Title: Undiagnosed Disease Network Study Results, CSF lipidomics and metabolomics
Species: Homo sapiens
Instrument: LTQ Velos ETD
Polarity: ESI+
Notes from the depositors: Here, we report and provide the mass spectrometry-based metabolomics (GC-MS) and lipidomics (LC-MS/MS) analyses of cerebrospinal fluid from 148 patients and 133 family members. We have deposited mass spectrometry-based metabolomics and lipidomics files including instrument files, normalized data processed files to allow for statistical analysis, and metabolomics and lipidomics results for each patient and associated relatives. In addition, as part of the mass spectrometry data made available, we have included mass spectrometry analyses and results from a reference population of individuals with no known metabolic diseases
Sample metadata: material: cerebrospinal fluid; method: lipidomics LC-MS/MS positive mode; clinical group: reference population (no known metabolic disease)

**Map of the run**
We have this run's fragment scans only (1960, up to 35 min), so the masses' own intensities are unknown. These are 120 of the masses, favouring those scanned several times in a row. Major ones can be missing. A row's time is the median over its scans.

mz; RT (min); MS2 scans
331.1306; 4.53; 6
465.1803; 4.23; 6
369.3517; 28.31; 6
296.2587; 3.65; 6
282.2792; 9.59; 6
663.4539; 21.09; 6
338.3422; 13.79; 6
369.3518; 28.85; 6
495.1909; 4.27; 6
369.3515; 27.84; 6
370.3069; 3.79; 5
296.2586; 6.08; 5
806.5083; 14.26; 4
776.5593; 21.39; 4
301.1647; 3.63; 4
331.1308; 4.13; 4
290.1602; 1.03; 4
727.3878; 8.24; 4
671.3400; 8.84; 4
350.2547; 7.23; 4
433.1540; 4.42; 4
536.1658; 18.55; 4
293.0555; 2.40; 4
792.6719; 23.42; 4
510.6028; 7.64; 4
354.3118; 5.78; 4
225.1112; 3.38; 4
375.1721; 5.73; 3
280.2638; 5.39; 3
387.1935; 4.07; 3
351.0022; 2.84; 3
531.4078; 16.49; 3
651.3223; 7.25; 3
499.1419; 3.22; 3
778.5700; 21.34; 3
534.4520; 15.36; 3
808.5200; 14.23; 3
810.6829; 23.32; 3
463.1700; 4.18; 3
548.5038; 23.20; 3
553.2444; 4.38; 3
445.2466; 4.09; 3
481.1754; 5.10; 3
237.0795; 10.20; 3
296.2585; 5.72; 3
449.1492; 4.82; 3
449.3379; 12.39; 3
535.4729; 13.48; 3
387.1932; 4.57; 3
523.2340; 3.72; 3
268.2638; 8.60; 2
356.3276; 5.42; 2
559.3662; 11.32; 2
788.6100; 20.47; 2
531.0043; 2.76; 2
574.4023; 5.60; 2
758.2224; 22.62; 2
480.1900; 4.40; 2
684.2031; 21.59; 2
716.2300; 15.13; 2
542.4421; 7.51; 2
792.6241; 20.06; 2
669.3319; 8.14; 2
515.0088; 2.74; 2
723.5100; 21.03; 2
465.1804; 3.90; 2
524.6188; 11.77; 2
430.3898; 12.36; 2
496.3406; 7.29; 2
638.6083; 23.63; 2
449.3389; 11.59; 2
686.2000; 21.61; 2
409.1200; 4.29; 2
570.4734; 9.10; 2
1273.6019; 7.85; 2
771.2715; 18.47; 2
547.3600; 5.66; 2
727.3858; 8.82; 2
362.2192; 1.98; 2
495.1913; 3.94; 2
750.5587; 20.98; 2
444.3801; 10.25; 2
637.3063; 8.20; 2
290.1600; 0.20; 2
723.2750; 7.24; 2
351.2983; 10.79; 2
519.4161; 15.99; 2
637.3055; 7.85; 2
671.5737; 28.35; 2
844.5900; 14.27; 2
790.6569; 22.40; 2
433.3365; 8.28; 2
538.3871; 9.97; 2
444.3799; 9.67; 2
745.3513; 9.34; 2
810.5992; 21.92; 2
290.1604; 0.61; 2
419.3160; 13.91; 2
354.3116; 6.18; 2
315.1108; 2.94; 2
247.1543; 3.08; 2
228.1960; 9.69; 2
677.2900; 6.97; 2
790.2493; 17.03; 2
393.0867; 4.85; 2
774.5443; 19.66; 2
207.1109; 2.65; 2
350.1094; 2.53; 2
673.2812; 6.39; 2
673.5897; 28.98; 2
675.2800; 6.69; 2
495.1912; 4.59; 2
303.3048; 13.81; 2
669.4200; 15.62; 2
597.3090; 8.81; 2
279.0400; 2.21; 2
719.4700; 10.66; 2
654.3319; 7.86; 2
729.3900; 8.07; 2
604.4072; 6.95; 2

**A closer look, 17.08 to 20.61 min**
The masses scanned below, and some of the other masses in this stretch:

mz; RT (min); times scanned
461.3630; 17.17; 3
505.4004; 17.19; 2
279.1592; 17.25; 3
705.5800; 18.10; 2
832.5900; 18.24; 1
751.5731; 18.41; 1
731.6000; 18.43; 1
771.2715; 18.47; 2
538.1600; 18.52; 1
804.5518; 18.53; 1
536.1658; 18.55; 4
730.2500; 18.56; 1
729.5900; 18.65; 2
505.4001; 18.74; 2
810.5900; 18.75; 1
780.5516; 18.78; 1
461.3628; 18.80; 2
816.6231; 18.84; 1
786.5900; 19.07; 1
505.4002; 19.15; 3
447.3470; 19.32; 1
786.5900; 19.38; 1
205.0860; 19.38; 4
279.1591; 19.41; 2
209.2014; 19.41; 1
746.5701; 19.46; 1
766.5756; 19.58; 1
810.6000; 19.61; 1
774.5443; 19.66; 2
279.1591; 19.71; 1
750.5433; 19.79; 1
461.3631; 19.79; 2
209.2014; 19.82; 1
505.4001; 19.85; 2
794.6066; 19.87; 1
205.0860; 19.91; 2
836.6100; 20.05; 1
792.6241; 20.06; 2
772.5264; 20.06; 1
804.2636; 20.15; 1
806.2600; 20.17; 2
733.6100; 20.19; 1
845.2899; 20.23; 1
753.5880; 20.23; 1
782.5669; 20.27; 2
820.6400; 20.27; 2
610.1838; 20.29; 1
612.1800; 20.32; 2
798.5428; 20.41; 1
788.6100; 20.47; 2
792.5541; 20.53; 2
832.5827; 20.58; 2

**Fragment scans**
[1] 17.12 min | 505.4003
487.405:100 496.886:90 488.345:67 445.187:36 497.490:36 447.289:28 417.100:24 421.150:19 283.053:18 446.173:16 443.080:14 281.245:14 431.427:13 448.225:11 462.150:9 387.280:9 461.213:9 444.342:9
Best ion formula, uncertain: C30H53N2O4+. A better scan would help confirm this. Some main peaks are unassigned, so the spectrum may be mixed.

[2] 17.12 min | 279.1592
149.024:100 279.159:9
Tentatively Dibutyl phthalate, CCCCOC(=O)c1ccccc1C(=O)OCCCC or a related isomer (C16H22O4, [M+H]+). (p = 0.52)

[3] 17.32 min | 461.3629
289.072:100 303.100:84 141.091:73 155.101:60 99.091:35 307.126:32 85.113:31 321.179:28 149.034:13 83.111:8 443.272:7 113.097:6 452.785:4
Best ion formula, uncertain: C29H49O4+. A better scan would help confirm this. Some main peaks are unassigned, so the spectrum may be mixed.

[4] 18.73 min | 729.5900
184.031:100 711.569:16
Ion C41H82N2O6P+, likely [M+H]+ of C41H81N2O6P; structure open. A better scan would help confirm this. (p = 0.83)

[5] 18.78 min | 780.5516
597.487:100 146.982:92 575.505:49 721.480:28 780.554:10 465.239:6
Neutral losses: C3H9N to 721.480. Peaks explained: 721.480 C39H71NaO8P+, 575.505 C37H67O4+, 465.239 C23H39NaO6P+, 146.982 C2H5NaO4P+. Ion C42H80NNaO8P+, likely [M+Na]+ of C42H80NO8P; structure open. (p = 0.83)

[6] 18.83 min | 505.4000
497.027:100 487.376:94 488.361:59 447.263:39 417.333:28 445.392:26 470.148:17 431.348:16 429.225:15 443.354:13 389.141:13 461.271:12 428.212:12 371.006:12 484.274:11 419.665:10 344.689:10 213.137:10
Best ion formula, uncertain: C30H53N2O4+. A better scan would help confirm this.

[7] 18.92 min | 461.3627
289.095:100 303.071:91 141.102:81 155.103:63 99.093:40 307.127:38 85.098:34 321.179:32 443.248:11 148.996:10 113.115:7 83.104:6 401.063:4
Composition C29H49O4+; not identified further. A better scan would help confirm this. Some main peaks are unassigned, so the spectrum may be mixed.

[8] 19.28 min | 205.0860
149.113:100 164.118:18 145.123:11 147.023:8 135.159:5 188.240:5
Best ion formula, uncertain: C12H13O3+. A better scan would help confirm this. Some main peaks are unassigned, so the spectrum may be mixed.

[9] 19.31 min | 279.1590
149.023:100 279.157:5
Ion C16H23O4+, likely [M+H]+ of C16H22O4; structure open. (p = 0.83). Class: Benzene and substituted derivatives.
Possible structures for C16H22O4 [M+H]+ (probability): Octyl hydrogen phthalate, CCCCCCCCOC(=O)c1ccccc1C(=O)O: 0.28 | Dibutyl phthalate, CCCCOC(=O)c1ccccc1C(=O)OCCCC: 0.07 | Diisobutyl phthalate, CC(C)COC(=O)c1ccccc1C(=O)OCC(C)C: 0.06 | not listed: 0.59

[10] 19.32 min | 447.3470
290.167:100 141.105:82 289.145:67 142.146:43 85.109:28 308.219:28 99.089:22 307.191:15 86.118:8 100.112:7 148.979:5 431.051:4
Best ion formula, uncertain: C28H47O4+. A better scan would help confirm this. Some main peaks are unassigned, so the spectrum may be mixed.

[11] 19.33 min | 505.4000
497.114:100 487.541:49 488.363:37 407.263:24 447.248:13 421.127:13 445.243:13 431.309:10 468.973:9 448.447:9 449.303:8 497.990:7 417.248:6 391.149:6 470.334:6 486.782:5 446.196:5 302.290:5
Best ion formula, uncertain: C30H53N2O4+. A better scan would help confirm this.

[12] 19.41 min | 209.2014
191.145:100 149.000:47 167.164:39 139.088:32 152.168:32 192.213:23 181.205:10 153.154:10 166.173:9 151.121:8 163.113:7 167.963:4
Composition C13H25N2+; not identified further. A better scan would help confirm this.

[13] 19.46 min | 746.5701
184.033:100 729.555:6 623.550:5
Best ion formula, uncertain: C41H81NO8P+. A better scan would help confirm this.

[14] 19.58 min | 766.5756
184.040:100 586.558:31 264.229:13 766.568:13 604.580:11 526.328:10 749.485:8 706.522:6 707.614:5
Tentatively the lipid PC 36:3 (C44H82NO8P, [M+H-H2O]+). A better scan would help confirm this. (p = 0.66)

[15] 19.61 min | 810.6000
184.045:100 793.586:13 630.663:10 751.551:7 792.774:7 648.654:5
Composition C46H85NO8P+; not identified further. A better scan would help confirm this.

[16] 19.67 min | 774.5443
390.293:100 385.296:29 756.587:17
Composition C45H77NO7P+; not identified further. A better scan would help confirm this. (p = 0.97)

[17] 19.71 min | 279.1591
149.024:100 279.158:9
Ion C16H23O4+, likely [M+H]+ of C16H22O4; structure open. (p = 0.82)

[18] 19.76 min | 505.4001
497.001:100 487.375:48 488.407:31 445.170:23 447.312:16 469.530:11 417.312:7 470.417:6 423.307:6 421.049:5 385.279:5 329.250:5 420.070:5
Best ion formula, uncertain: C30H53N2O4+. A better scan would help confirm this. Some main peaks are unassigned, so the spectrum may be mixed.

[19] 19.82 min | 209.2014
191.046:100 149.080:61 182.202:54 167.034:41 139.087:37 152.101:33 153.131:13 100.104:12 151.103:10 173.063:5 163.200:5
Composition C13H25N2+; not identified further. A better scan would help confirm this. Some main peaks are unassigned, so the spectrum may be mixed.

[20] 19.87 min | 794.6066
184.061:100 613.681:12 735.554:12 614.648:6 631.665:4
Probably PC O-38:5, C46H84NO7P, as [M+H]+. Another ion of the same compound would help confirm this. (p = 0.77)

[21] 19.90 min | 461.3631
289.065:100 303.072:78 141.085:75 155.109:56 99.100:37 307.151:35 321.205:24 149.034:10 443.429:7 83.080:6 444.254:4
Composition C29H49O4+; not identified further. A better scan would help confirm this. Some main peaks are unassigned, so the spectrum may be mixed.

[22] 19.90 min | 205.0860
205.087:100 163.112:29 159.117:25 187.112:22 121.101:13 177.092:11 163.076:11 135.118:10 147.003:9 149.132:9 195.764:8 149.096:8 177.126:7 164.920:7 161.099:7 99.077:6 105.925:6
Neutral losses: CO to 177.092, C2H2O to 163.076. Best ion formula, uncertain: C12H13O3+. A better scan would help confirm this.

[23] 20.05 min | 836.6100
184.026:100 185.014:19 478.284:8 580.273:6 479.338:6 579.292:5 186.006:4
Best ion formula, uncertain: C48H85NO8P+. The selected precursor is its M+2 isotope peak.

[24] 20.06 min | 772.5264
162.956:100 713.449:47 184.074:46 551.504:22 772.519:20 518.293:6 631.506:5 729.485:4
Tentatively the lipid PE O-38:6 (C43H76NO7P, [M+Na]+). Another ion of the same compound would help confirm this. (p = 0.52)

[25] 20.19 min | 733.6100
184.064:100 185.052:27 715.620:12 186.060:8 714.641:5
Best ion formula, uncertain: C42H86O7P+. A better scan would help confirm this.

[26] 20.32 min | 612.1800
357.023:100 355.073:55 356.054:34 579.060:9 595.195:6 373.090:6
Likely siloxane background ion. A better scan would help confirm this. (p = 0.87)

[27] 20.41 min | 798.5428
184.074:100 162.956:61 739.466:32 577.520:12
Fragments: 739.466 C39H73KO8P+, 162.956 C2H5KO4P+. Ion C42H82KNO8P+, likely [M+K]+ of C42H82NO8P; structure open. (p = 0.89)

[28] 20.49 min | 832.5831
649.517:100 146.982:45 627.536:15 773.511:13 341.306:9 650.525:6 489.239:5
Neutral losses: C3H9N to 773.511. Tentatively the lipid PC 38:4 (C46H84NO8P, [M+Na]+). (p = 0.50)

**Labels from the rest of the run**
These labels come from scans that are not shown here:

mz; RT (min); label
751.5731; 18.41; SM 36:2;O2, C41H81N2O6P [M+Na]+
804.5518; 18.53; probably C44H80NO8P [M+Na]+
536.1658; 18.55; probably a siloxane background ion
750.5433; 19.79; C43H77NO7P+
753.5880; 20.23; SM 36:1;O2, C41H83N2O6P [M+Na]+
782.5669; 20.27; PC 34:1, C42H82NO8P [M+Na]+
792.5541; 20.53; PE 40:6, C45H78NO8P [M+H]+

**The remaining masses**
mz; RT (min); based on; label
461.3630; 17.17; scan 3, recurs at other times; tentatively C29H49O4+ (the spectrum may be mixed) (perhaps background, or a peak's tail)
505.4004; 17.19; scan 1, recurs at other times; tentatively C30H53N2O4+ (the spectrum may be mixed) (perhaps background, or a peak's tail)
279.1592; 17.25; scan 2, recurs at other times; tentatively Dibutyl phthalate or an isomer, C16H22O4 [M+H]+, usually a lab contaminant (perhaps background, or a peak's tail)
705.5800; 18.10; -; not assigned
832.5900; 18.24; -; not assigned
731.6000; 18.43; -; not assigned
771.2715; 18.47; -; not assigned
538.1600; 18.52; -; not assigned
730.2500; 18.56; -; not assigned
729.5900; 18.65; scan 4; probably C41H81N2O6P [M+H]+
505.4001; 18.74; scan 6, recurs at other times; tentatively C30H53N2O4+ (perhaps background, or a peak's tail)
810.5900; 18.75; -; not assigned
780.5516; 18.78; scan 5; probably C42H80NO8P [M+Na]+
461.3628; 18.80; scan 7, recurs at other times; probably C29H49O4+ (the spectrum may be mixed) (perhaps background, or a peak's tail)
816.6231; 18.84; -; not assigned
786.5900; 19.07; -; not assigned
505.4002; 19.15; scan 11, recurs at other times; tentatively C30H53N2O4+ (perhaps background, or a peak's tail)
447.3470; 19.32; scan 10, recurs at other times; tentatively C28H47O4+ (the spectrum may be mixed) (perhaps background, or a peak's tail)
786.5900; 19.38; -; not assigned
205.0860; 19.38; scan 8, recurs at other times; tentatively C12H13O3+ (the spectrum may be mixed) (perhaps background, or a peak's tail)
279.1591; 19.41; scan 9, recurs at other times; probably C16H22O4 [M+H]+ (perhaps background, or a peak's tail)
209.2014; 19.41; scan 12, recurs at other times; probably C13H25N2+ (perhaps background, or a peak's tail)
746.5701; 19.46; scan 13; tentatively C41H81NO8P+
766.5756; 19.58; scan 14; tentatively PC 36:3, C44H82NO8P [M+H-H2O]+
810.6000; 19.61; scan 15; probably C46H85NO8P+
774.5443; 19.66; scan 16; probably C45H77NO7P+
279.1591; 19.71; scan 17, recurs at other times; probably C16H22O4 [M+H]+ (perhaps background, or a peak's tail)
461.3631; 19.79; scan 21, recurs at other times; probably C29H49O4+ (the spectrum may be mixed) (perhaps background, or a peak's tail)
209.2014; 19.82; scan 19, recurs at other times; probably C13H25N2+ (the spectrum may be mixed) (perhaps background, or a peak's tail)
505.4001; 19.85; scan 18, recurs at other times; tentatively C30H53N2O4+ (the spectrum may be mixed) (perhaps background, or a peak's tail)
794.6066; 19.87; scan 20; likely PC O-38:5, C46H84NO7P [M+H]+
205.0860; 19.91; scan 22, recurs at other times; tentatively C12H13O3+ (perhaps background, or a peak's tail)
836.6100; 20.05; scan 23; perhaps an isotope peak of C48H85NO8P+
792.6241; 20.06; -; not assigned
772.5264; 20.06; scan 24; tentatively PE O-38:6, C43H76NO7P [M+Na]+
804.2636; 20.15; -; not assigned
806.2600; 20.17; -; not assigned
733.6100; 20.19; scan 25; tentatively C42H86O7P+
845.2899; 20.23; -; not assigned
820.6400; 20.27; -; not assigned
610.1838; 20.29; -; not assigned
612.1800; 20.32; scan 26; probably a siloxane background ion
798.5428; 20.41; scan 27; probably C42H82NO8P [M+K]+
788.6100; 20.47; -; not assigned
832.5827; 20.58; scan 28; tentatively PC 38:4, C46H84NO8P [M+Na]+